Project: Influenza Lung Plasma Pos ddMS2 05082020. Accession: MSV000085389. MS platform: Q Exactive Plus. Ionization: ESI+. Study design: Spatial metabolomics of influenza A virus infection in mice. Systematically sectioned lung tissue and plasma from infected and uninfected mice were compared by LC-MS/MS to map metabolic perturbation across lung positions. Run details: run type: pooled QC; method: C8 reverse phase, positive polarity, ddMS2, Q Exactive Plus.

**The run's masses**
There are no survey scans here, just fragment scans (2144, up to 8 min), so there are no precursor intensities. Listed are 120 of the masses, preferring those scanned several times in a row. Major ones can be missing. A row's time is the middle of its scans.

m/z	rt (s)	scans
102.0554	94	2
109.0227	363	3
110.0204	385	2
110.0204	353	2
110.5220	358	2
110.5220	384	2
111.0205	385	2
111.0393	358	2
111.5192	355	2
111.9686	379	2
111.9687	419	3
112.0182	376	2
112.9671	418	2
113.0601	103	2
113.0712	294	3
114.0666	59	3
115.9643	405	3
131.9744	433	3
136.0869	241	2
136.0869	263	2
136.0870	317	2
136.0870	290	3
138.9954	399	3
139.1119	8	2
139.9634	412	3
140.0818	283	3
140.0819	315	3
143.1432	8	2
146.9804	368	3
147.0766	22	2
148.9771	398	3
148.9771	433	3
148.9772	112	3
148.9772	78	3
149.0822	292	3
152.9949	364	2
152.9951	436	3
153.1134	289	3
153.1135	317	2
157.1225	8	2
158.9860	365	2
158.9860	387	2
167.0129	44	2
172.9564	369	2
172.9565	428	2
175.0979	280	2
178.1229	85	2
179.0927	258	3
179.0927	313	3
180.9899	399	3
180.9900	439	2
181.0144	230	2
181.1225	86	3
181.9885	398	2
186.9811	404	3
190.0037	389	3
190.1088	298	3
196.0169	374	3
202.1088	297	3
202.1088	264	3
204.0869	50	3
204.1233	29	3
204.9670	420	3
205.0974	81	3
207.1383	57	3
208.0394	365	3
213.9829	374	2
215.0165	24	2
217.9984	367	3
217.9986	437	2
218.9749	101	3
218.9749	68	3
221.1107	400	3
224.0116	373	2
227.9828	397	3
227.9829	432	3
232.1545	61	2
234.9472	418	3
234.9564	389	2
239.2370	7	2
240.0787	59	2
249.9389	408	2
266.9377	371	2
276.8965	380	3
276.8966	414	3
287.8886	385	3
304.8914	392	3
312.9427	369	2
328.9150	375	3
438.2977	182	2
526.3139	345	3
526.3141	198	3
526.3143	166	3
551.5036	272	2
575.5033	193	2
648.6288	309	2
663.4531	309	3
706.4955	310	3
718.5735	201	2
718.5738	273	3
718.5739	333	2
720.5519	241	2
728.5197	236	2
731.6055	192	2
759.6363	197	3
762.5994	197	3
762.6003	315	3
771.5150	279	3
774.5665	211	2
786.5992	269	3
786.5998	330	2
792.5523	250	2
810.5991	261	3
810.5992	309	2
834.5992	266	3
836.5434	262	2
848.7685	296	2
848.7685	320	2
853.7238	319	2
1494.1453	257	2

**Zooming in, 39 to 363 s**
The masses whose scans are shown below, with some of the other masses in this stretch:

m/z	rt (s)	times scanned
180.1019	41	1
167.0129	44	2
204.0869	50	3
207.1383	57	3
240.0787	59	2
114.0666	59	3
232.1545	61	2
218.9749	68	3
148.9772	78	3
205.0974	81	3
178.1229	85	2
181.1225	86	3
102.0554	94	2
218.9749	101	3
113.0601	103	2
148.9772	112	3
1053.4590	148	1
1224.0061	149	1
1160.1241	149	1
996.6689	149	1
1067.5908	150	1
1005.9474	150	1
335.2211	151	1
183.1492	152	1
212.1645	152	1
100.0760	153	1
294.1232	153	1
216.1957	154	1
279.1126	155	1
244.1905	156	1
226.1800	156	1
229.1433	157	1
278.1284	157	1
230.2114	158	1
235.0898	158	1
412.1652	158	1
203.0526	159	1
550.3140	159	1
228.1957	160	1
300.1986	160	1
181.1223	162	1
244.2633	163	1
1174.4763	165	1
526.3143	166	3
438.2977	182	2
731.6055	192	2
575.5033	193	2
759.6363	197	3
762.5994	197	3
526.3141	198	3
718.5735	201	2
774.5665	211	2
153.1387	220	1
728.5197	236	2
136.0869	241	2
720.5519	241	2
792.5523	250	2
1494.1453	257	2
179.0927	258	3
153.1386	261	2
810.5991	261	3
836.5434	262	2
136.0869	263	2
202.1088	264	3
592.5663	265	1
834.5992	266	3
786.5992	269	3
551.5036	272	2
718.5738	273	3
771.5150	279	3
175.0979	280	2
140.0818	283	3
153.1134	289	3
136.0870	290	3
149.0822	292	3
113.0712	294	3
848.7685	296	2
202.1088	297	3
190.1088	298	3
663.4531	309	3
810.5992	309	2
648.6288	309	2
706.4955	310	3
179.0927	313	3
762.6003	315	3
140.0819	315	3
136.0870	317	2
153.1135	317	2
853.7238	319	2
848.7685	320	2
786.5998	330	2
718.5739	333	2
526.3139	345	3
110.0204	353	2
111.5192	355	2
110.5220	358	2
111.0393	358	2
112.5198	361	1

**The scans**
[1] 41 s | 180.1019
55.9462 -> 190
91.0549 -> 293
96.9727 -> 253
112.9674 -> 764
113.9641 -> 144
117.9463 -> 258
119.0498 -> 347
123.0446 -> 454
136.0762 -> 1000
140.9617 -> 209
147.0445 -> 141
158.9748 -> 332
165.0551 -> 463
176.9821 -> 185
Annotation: Composition C10H14NO2+; not identified further. Some main peaks are unassigned, so the spectrum may be mixed.

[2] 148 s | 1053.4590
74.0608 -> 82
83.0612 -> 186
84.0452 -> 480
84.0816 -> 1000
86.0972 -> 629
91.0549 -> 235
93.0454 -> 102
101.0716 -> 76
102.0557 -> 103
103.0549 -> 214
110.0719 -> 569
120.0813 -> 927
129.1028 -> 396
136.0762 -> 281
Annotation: Fragments with one fitting formula: 120.0813 C8H10N+, 110.0719 C5H8N3+, 103.0549 C8H7+, 102.0557 C4H8NO2+, 101.0716 C4H9N2O+, 93.0454 C5H5N2+, 91.0549 C7H7+, 86.0972 C5H12N+, 84.0816 C5H10N+, 84.0452 C4H6NO+, 83.0612 C4H7N2+, 74.0608 C3H8NO+. Often a marker: 120.0813 (phenylalanine immonium), 110.0719 (histidine immonium), 91.0549 (benzyl or tropylium); isomers are possible.

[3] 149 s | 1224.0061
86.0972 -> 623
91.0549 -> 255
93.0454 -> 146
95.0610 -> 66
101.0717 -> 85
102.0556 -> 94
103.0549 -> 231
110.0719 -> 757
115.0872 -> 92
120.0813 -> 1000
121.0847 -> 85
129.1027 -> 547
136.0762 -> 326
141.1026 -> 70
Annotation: Fragments with one fitting formula: 120.0813 C8H10N+, 115.0872 C5H11N2O+, 110.0719 C5H8N3+, 103.0549 C8H7+, 102.0556 C4H8NO2+, 101.0717 C4H9N2O+, 95.0610 C5H7N2+, 93.0454 C5H5N2+, 91.0549 C7H7+, 86.0972 C5H12N+. Often a marker: 120.0813 (phenylalanine immonium), 110.0719 (histidine immonium), 91.0549 (benzyl or tropylium); isomers are possible.

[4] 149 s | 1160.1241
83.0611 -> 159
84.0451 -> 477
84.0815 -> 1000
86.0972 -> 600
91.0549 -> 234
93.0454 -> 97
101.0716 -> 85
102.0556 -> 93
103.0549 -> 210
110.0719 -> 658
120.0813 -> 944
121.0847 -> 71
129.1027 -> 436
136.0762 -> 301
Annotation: Fragments with one fitting formula: 120.0813 C8H10N+, 110.0719 C5H8N3+, 103.0549 C8H7+, 102.0556 C4H8NO2+, 101.0716 C4H9N2O+, 93.0454 C5H5N2+, 91.0549 C7H7+, 86.0972 C5H12N+, 84.0815 C5H10N+, 84.0451 C4H6NO+, 83.0611 C4H7N2+. Often a marker: 120.0813 (phenylalanine immonium), 110.0719 (histidine immonium), 91.0549 (benzyl or tropylium); isomers are possible.

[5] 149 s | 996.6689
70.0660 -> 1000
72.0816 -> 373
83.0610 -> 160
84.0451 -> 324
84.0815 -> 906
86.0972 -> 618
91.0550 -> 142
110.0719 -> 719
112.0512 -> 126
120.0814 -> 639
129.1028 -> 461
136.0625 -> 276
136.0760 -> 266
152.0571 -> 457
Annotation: Fragments with one fitting formula: 136.0625 C5H6N5+, 120.0814 C8H10N+, 112.0512 C4H6N3O+, 110.0719 C5H8N3+, 91.0550 C7H7+, 86.0972 C5H12N+, 84.0815 C5H10N+, 84.0451 C4H6NO+, 83.0610 C4H7N2+, 72.0816 C4H10N+, 70.0660 C4H8N+. Often a marker: 136.0625 (protonated adenine), 120.0814 (phenylalanine immonium), 110.0719 (histidine immonium); isomers are possible.

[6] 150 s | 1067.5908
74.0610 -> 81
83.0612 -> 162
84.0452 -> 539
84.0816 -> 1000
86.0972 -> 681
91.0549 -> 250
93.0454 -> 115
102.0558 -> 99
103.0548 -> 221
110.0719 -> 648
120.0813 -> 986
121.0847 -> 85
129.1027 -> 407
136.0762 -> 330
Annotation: Fragments with one fitting formula: 120.0813 C8H10N+, 110.0719 C5H8N3+, 103.0548 C8H7+, 102.0558 C4H8NO2+, 93.0454 C5H5N2+, 91.0549 C7H7+, 86.0972 C5H12N+, 84.0816 C5H10N+, 84.0452 C4H6NO+, 83.0612 C4H7N2+, 74.0610 C3H8NO+. Often a marker: 120.0813 (phenylalanine immonium), 110.0719 (histidine immonium), 91.0549 (benzyl or tropylium); isomers are possible.

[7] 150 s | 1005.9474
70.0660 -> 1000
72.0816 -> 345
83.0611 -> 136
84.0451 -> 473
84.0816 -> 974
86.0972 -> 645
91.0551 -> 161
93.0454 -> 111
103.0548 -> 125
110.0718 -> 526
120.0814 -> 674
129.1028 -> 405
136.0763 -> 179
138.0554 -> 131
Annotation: Fragments with one fitting formula: 129.1028 C6H13N2O+, 120.0814 C8H10N+, 110.0718 C5H8N3+, 103.0548 C8H7+, 93.0454 C5H5N2+, 91.0551 C7H7+, 86.0972 C5H12N+, 84.0816 C5H10N+, 84.0451 C4H6NO+, 83.0611 C4H7N2+, 72.0816 C4H10N+, 70.0660 C4H8N+. Often a marker: 120.0814 (phenylalanine immonium), 110.0718 (histidine immonium), 91.0551 (benzyl or tropylium); isomers are possible.

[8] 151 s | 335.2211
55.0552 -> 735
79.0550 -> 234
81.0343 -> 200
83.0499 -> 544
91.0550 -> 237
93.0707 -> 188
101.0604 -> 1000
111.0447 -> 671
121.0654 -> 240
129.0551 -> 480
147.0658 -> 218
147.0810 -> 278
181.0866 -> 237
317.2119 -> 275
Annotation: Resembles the [M+H]+ spectrum of a known compound (CCC=CCC(O)C=CC1C(O)CC2OC(=CCCCC(=O)O)CC21, m/z 351.2166); the precursor differs by -O. (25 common, 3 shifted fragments) That gives C20H30O4 ([M+H]+). Most simply one oxygen fewer (a deoxy form), position undetermined. The scaffold is a hypothesis.
Assigned peaks:
- 55.0552 C4H7+
- 79.0550 C6H7+
- 83.0499 C5H7O+
- 91.0550 C7H7+
- 93.0707 C7H9+
- 101.0604 C5H9O2+
- 111.0447 C6H7O2+
- 121.0654 C8H9O+
- 129.0551 C6H9O3+
- 147.0658 C6H11O4+
- 147.0810 C10H11O+
- 181.0866 C10H13O3+
- 317.2119 C20H29O3+ loss of H2O

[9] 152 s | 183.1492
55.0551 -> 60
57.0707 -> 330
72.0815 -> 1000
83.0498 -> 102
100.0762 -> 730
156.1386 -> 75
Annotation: Composition C10H19N2O+; not identified further. (p = 1.00).
Assigned peaks:
- 55.0551 C4H7+
- 57.0707 C4H9+
- 72.0815 C4H10N+
- 83.0498 C5H7O+
- 100.0762 C5H10NO+ loss of C5H9N
- 156.1386 C9H18NO+ loss of HCN

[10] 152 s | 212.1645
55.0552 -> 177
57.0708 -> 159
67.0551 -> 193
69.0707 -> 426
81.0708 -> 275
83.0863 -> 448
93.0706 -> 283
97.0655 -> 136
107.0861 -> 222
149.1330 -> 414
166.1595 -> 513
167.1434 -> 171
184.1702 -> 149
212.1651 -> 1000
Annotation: Level 3: related to the [M+H-H2O]+ ion of Dodecanedioic acid, O=C(O)CCCCCCCCCCC(=O)O, with +HN -O (-0.9840 Da). (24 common, 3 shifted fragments) Ion formula C12H22NO2+. The formula is firmer than the structure.
Assigned peaks:
- 55.0552 C4H7+
- 57.0708 C4H9+
- 67.0551 C5H7+
- 69.0707 C5H9+
- 81.0708 C6H9+
- 83.0863 C6H11+
- 93.0706 C7H9+
- 97.0655 C6H9O+
- 107.0861 C8H11+
- 149.1330 C11H17+ loss of CH5NO2
- 166.1595 C11H20N+ loss of CH2O2
- 167.1434 C11H19O+ loss of CH3NO
- 212.1651 precursor

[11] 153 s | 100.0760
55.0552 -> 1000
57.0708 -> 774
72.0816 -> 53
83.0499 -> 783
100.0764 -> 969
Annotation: Composition C5H10NO+; not identified further. (p = 1.00).
Assigned peaks:
- 55.0552 C4H7+ loss of CH3NO
- 57.0708 C4H9+ loss of HNCO
- 72.0816 C4H10N+ loss of CO
- 83.0499 C5H7O+ loss of NH3
- 100.0764 precursor

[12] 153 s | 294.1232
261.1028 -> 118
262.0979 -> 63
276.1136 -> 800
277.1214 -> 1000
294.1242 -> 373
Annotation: C17H16N3O2+; most likely C17H15N3O2 as [M+H]+. No structure assigned. (p = 0.97).
Chance of each structure for C17H15N3O2 [M+H]+:
- 4-(6-benzyl-4-hydroxy-5-iminopyrazin-2-yl)phenol, N=c1c(Cc2ccccc2)nc(-c2ccc(O)cc2)cn1O, p=0.27
- something else, p=0.73
Assigned peaks:
- 262.0979 C16H12N3O+ loss of CH4O
- 276.1136 C17H14N3O+ loss of H2O
- 277.1214 C17H15N3O+•
- 294.1242 precursor

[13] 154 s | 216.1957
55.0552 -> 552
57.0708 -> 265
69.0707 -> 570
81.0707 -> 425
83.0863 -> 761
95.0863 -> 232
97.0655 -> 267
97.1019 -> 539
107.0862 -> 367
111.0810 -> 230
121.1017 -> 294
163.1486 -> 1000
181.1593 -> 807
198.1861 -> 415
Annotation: Composition C12H26NO2+; not identified further. (p = 1.00). Class: Fatty Acyls.
Assigned peaks:
- 55.0552 C4H7+
- 57.0708 C4H9+
- 69.0707 C5H9+
- 81.0707 C6H9+
- 83.0863 C6H11+
- 95.0863 C7H11+
- 97.0655 C6H9O+
- 97.1019 C7H13+
- 107.0862 C8H11+
- 111.0810 C7H11O+
- 121.1017 C9H13+
- 163.1486 C12H19+ loss of 2 H2O + NH3
- 181.1593 C12H21O+ loss of H2O + NH3
- 198.1861 C12H24NO+ loss of H2O

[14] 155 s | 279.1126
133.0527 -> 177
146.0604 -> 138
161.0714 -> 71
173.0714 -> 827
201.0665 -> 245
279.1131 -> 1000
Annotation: C17H15N2O2+; most likely C17H14N2O2 as [M+H]+. No structure assigned. (p = 1.00).
Chance of each structure for C17H14N2O2 [M+H]+:
- 3-benzyl-5-(4-hydroxyphenyl)-1H-pyrazin-2-one, O=c1[nH]cc(-c2ccc(O)cc2)nc1Cc1ccccc1, p=0.15
- something else, p=0.85
Assigned peaks:
- 133.0527 C8H7NO+•
- 146.0604 C9H8NO+
- 161.0714 C9H9N2O+
- 173.0714 C10H9N2O+
- 201.0665 C11H9N2O2+ loss of C6H6
- 279.1131 precursor

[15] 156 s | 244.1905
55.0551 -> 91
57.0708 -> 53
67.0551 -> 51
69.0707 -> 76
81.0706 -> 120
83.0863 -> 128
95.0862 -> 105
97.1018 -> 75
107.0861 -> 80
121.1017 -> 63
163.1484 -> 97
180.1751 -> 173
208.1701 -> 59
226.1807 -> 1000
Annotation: C13H26NO3+; most likely C13H25NO3 as [M+H]+. No structure assigned. (p = 0.99).
Chance of each structure for C13H25NO3 [M+H]+:
- 13-amino-13-oxotridecanoic acid, NC(=O)CCCCCCCCCCCC(=O)O (in silico), p=0.21
- something else, p=0.79
Assigned peaks:
- 55.0551 C4H7+
- 57.0708 C4H9+
- 67.0551 C5H7+
- 69.0707 C5H9+
- 81.0706 C6H9+
- 83.0863 C6H11+
- 95.0862 C7H11+
- 97.1018 C7H13+
- 107.0861 C8H11+
- 121.1017 C9H13+
- 163.1484 C12H19+
- 180.1751 C12H22N+ loss of CH2O2 + H2O
- 208.1701 C13H22NO+ loss of 2 H2O
- 226.1807 C13H24NO2+ loss of H2O

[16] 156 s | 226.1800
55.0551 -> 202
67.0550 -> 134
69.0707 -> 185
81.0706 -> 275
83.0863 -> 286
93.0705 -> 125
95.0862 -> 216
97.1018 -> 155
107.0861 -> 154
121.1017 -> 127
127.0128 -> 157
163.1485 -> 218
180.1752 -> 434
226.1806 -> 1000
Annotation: Elutes with scan 15, and together they fit one molecule, C13H25NO3, as [M+H]+ there and [M+H-H2O]+ here. The ion is then C13H24NO2+.
Assigned peaks:
- 55.0551 C4H7+
- 67.0550 C5H7+
- 69.0707 C5H9+
- 81.0706 C6H9+
- 83.0863 C6H11+
- 93.0705 C7H9+
- 95.0862 C7H11+
- 97.1018 C7H13+
- 107.0861 C8H11+
- 121.1017 C9H13+
- 163.1485 C12H19+ loss of CH5NO2
- 180.1752 C12H22N+ loss of CH2O2
- 226.1806 precursor

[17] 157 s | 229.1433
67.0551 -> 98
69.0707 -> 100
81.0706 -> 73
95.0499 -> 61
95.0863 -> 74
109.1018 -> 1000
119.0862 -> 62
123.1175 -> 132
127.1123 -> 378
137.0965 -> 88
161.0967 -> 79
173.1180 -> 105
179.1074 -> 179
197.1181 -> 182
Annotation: C12H21O4+; most likely C12H20O4 as [M+H]+. No structure assigned. (p = 0.99).
Assigned peaks:
- 67.0551 C5H7+
- 69.0707 C5H9+
- 81.0706 C6H9+
- 95.0499 C6H7O+
- 95.0863 C7H11+
- 109.1018 C8H13+
- 119.0862 C9H11+
- 123.1175 C9H15+
- 127.1123 C8H15O+
- 137.0965 C9H13O+ loss of C3H8O3
- 161.0967 C11H13O+
- 173.1180 C9H17O3+ loss of C3H4O
- 179.1074 C11H15O2+
- 197.1181 C11H17O3+ loss of CH4O

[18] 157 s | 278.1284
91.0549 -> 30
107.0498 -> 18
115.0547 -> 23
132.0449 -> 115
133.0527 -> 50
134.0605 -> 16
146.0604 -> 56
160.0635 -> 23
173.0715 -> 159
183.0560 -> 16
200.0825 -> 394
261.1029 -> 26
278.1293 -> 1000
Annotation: Level 3: C17H15N3O | [M+H]+ | Coelenteramine or isomer | Nc1ncc(-c2ccc(O)cc2)nc1Cc1ccccc1.
Assigned peaks:
- 132.0449 C8H6NO+
- 146.0604 C9H8NO+
- 173.0715 C10H9N2O+
- 200.0825 C11H10N3O+ loss of C6H6
- 261.1029 C17H13N2O+ loss of NH3
- 278.1293 precursor

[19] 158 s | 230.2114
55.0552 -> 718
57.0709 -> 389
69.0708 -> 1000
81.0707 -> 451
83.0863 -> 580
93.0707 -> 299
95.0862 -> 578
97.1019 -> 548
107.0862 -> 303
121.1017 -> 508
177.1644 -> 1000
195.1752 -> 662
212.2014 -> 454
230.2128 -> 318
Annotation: Composition C13H28NO2+; not identified further. (p = 0.99).
Assigned peaks:
- 55.0552 C4H7+
- 57.0709 C4H9+
- 69.0708 C5H9+
- 81.0707 C6H9+
- 83.0863 C6H11+
- 93.0707 C7H9+
- 95.0862 C7H11+
- 97.1019 C7H13+
- 107.0862 C8H11+
- 121.1017 C9H13+
- 177.1644 C13H21+ loss of 2 H2O + NH3
- 195.1752 C13H23O+ loss of H2O + NH3
- 212.2014 C13H26NO+ loss of H2O
- 230.2128 precursor

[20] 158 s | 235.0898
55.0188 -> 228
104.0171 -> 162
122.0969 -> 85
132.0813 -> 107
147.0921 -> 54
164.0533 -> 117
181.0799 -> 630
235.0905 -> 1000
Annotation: C12H15N2OS+; most likely C12H14N2OS as [M+H]+. No structure assigned. (p = 0.98).
Chance of each structure for C12H14N2OS [M+H]+:
- 2-(2,6-dimethylphenyl)imino-1,3-thiazinan-4-one, Cc1cccc(C)c1N=C1NC(=O)CCS1, p=0.49
- 2-(2,4-dimethylphenyl)imino-1,3-thiazinan-4-one, Cc1ccc(N=C2NC(=O)CCS2)c(C)c1, p=0.13
- something else, p=0.38
Assigned peaks:
- 55.0188 C3H3O+
- 104.0171 C3H6NOS+
- 122.0969 C8H12N+
- 132.0813 C9H10N+
- 147.0921 C9H11N2+ loss of C3H4OS
- 164.0533 C9H10NS+ loss of C3H5NO
- 181.0799 C9H13N2S+ loss of C3H2O
- 235.0905 precursor

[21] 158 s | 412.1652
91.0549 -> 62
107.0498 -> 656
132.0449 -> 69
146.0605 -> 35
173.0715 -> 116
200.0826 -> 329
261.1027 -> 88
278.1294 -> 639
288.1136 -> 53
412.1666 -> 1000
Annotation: Neutral formula C25H21N3O3 ([M+H]+); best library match Coelenteramide, SMILES OC(Cc1ccc(O)cc1)=Nc1ncc(-c2ccc(O)cc2)nc1Cc1ccccc1. Regioisomers cannot be ruled out by MS2.
Assigned peaks:
- 91.0549 C7H7+ benzyl/tropylium
- 107.0498 C7H7O+ hydroxybenzyl
- 200.0826 C11H10N3O+
- 261.1027 C17H13N2O+
- 278.1294 C17H16N3O+
- 288.1136 C18H14N3O+
- 412.1666 precursor

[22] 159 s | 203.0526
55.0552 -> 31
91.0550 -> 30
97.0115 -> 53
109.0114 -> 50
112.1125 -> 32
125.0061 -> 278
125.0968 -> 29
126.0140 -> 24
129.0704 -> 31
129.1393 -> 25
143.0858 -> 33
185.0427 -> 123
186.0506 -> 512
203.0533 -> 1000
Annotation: Level 3: C12H10OS | [M+H]+ | Diphenylsulfoxide or isomer | O=S(c1ccccc1)c1ccccc1.
Assigned peaks:
- 97.0115 C5H5S+
- 109.0114 C6H5S+ loss of C6H6O
- 125.0061 C6H5OS+ loss of C6H6
- 185.0427 C12H9S+ loss of H2O
- 186.0506 C12H10S+•
- 203.0533 precursor

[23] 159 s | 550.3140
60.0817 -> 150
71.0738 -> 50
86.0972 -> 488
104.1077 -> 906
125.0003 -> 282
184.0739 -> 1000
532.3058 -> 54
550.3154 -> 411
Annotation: Composition C26H49NO9P+; not identified further. (p = 0.93).
Assigned peaks:
- 60.0817 C3H10N+
- 86.0972 C5H12N+
- 104.1077 C5H14NO+
- 125.0003 C2H6O4P+
- 184.0739 C5H15NO4P+
- 532.3058 C26H47NO8P+ loss of H2O
- 550.3154 precursor

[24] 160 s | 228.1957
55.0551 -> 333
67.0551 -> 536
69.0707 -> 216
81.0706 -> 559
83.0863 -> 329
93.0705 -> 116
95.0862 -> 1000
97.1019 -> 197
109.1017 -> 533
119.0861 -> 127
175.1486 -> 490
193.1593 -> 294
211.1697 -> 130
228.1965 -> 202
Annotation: Composition C13H26NO2+; not identified further. (p = 0.98).
Assigned peaks:
- 55.0551 C4H7+
- 67.0551 C5H7+
- 69.0707 C5H9+
- 81.0706 C6H9+
- 83.0863 C6H11+
- 93.0705 C7H9+
- 95.0862 C7H11+
- 97.1019 C7H13+
- 109.1017 C8H13+
- 119.0861 C9H11+
- 175.1486 C13H19+ loss of 2 H2O + NH3
- 193.1593 C13H21O+ loss of H2O + NH3
- 211.1697 C13H23O2+ loss of NH3
- 228.1965 precursor

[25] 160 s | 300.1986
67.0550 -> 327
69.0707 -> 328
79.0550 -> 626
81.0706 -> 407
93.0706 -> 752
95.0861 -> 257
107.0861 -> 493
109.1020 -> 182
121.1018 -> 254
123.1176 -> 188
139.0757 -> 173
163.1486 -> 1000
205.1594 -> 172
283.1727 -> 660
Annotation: Composition C16H30NO2S+; not identified further. (p = 0.93).
Assigned peaks:
- 67.0550 C5H7+
- 69.0707 C5H9+
- 79.0550 C6H7+
- 81.0706 C6H9+
- 93.0706 C7H9+
- 95.0861 C7H11+
- 107.0861 C8H11+
- 109.1020 C8H13+
- 121.1018 C9H13+
- 123.1176 C9H15+
- 139.0757 C8H11O2+
- 163.1486 C12H19+
- 205.1594 C14H21O+

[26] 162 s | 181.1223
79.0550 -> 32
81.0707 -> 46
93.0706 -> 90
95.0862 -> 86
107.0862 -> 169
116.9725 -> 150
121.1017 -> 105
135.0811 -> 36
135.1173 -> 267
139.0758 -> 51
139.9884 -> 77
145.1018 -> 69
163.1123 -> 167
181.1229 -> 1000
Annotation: [M+H]+, C11H16O2, CC1(C)CCCC2(C)OC(=O)C=C12, Dihydroactinidiolide [level 2] Stereochemistry is not determined.
Assigned peaks:
- 79.0550 C6H7+
- 81.0707 C6H9+
- 93.0706 C7H9+ loss of C4H8O2
- 95.0862 C7H11+ loss of C4H6O2
- 107.0862 C8H11+ loss of C3H6O2
- 121.1017 C9H13+ loss of C2H4O2
- 135.1173 C10H15+ loss of CH2O2
- 139.0758 C8H11O2+ loss of C3H6
- 145.1018 C11H13+ loss of 2 H2O
- 163.1123 C11H15O+ loss of H2O
- 181.1229 precursor

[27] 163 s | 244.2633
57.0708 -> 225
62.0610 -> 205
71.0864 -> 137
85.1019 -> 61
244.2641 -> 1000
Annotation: C15H34NO+; most likely C15H33NO as [M+H]+. No structure assigned. (p = 0.99).
Chance of each structure for C15H33NO [M+H]+:
- 2-(tridecan-2-ylamino)ethanol, CCCCCCCCCCCC(C)NCCO, p=0.16
- something else, p=0.84
Assigned peaks:
- 57.0708 C4H9+
- 62.0610 C2H8NO+
- 71.0864 C5H11+
- 85.1019 C6H13+
- 244.2641 precursor

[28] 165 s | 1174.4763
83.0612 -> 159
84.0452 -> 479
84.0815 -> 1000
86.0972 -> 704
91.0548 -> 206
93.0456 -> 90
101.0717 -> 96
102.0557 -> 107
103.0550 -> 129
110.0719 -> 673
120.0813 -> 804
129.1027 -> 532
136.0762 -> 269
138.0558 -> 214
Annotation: Fragments with one fitting formula: 138.0558 C7H8NO2+, 120.0813 C8H10N+, 110.0719 C5H8N3+, 103.0550 C8H7+, 102.0557 C4H8NO2+, 101.0717 C4H9N2O+, 93.0456 C5H5N2+, 91.0548 C7H7+, 86.0972 C5H12N+, 84.0815 C5H10N+, 84.0452 C4H6NO+, 83.0612 C4H7N2+. Often a marker: 120.0813 (phenylalanine immonium), 110.0719 (histidine immonium), 91.0548 (benzyl or tropylium); isomers are possible.

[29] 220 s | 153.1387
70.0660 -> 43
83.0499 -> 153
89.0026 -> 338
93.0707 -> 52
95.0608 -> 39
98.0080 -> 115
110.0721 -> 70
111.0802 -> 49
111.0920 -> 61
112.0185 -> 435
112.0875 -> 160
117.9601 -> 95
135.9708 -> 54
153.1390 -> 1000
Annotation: Best ion formula, uncertain: C9H17N2+. This ion alone may not settle the call. Some main peaks are unassigned, so the spectrum may be mixed.

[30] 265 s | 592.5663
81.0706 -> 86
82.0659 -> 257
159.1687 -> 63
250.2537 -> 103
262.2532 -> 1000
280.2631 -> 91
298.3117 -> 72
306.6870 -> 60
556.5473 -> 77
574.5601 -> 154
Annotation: Tentatively the lipid Cer 38:2;O2 (C38H73NO3, [M+H]+). (p = 0.57).
Assigned peaks:
- 81.0706 C6H9+
- 82.0659 C5H8N+
- 250.2537 C17H32N+
- 262.2532 C18H32N+
- 298.3117 C19H40NO+
- 556.5473 C38H70NO+ loss of 2 H2O
- 574.5601 C38H72NO2+ loss of H2O

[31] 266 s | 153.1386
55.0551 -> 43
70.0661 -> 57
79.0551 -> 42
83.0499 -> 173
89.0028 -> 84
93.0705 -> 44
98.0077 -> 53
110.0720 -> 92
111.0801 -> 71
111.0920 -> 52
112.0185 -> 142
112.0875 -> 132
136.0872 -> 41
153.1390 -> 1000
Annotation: Composition C9H17N2+; not identified further. This ion alone may not settle the call.

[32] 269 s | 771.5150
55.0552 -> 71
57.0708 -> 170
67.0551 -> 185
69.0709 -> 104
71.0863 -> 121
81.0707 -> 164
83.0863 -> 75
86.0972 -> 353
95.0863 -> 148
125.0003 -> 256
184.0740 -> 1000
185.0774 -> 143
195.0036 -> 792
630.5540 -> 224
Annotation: Fragments with one fitting formula: 95.0863 C7H11+, 86.0972 C5H12N+, 83.0863 C6H11+, 81.0707 C6H9+, 71.0863 C5H11+, 69.0709 C5H9+, 67.0551 C5H7+, 57.0708 C4H9+, 55.0552 C4H7+.

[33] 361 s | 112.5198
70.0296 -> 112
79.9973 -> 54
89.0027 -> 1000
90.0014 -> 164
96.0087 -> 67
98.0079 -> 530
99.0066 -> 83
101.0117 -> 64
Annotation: No annotation.

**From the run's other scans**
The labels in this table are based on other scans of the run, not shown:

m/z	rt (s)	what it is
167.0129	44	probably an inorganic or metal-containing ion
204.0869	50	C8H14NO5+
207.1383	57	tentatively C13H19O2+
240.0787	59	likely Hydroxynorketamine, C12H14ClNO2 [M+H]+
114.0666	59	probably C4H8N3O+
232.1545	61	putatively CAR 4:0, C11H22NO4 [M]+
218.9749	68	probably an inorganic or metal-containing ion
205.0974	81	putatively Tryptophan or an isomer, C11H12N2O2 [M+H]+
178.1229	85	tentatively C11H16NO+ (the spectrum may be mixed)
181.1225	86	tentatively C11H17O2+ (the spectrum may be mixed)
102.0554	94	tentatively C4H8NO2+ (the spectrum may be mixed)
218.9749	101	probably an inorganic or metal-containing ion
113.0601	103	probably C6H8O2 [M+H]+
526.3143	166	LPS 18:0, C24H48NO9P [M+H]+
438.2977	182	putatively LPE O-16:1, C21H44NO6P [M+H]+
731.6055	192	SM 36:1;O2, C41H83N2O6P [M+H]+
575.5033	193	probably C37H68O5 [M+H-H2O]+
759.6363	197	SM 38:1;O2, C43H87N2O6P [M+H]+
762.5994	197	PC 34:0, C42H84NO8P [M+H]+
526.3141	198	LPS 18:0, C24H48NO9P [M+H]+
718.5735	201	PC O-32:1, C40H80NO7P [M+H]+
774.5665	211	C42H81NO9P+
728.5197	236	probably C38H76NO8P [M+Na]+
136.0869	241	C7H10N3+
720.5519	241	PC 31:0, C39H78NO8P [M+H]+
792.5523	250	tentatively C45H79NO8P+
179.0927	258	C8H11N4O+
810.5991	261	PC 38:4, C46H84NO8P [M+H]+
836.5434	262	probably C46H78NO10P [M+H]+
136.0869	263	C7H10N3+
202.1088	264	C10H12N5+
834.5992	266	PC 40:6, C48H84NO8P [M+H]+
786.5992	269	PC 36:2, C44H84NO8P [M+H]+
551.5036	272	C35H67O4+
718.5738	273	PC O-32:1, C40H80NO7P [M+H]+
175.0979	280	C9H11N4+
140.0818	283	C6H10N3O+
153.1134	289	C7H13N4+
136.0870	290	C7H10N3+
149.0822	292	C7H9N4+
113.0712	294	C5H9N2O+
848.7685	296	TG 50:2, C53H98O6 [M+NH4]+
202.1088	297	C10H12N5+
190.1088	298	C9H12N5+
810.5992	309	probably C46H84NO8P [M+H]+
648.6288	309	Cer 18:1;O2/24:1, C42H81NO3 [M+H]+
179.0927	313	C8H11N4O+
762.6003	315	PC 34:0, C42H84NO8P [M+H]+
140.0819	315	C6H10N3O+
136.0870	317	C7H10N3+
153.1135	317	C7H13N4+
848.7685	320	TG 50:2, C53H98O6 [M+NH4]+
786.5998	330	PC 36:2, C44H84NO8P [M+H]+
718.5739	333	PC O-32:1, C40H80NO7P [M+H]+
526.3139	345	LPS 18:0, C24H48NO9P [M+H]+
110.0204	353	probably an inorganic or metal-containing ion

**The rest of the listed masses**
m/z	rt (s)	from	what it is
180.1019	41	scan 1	probably C10H14NO2+ (the spectrum may be mixed)
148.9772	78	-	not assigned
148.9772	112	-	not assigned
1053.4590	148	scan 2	not assigned
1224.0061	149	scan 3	not assigned
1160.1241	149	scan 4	not assigned
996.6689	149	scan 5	not assigned
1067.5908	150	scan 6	not assigned
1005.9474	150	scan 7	not assigned
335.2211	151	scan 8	probably C20H30O4 [M+H]+
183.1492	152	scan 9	C10H19N2O+
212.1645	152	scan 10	C12H22NO2+
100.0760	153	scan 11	C5H10NO+
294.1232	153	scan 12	probably C17H15N3O2 [M+H]+
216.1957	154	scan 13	C12H26NO2+
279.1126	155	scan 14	probably C17H14N2O2 [M+H]+
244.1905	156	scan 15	probably C13H25NO3 [M+H]+
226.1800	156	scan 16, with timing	probably [M+H-H2O]+ of the molecule that gives 244.1905 (C13H25NO3)
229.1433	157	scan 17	probably C12H20O4 [M+H]+
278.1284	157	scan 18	tentatively Coelenteramine or an isomer, C17H15N3O [M+H]+
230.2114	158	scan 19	C13H28NO2+
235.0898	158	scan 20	probably C12H14N2OS [M+H]+
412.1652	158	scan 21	putatively Coelenteramide, C25H21N3O3 [M+H]+
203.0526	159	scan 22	tentatively Diphenylsulfoxide or an isomer, C12H10OS [M+H]+, usually a lab contaminant
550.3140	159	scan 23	C26H49NO9P+
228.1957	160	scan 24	C13H26NO2+
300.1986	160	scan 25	C16H30NO2S+
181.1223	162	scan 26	putatively Dihydroactinidiolide, C11H16O2 [M+H]+
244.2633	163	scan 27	probably C15H33NO [M+H]+
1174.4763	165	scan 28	not assigned
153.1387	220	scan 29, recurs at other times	tentatively C9H17N2+ (the spectrum may be mixed) (perhaps background, or a peak's tail)
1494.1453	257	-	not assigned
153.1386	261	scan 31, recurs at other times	probably C9H17N2+ (perhaps background, or a peak's tail)
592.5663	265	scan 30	tentatively Cer 38:2;O2, C38H73NO3 [M+H]+
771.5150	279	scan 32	not assigned
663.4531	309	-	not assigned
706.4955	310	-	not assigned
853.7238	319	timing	probably [M+Na]+ of the molecule that gives 848.7685 (TG 50:2)
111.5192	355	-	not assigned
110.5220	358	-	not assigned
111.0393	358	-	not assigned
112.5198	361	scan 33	not assigned

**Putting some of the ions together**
- At 156 s, 2 masses probably come from one molecule, C13H25NO3: 244.1905 [M+H]+ and 226.1800 [M+H-H2O]+.
- At 320 s, 2 masses probably come from one molecule, TG 50:2 (C53H98O6): 848.7685 [M+NH4]+ and 853.7238 [M+Na]+.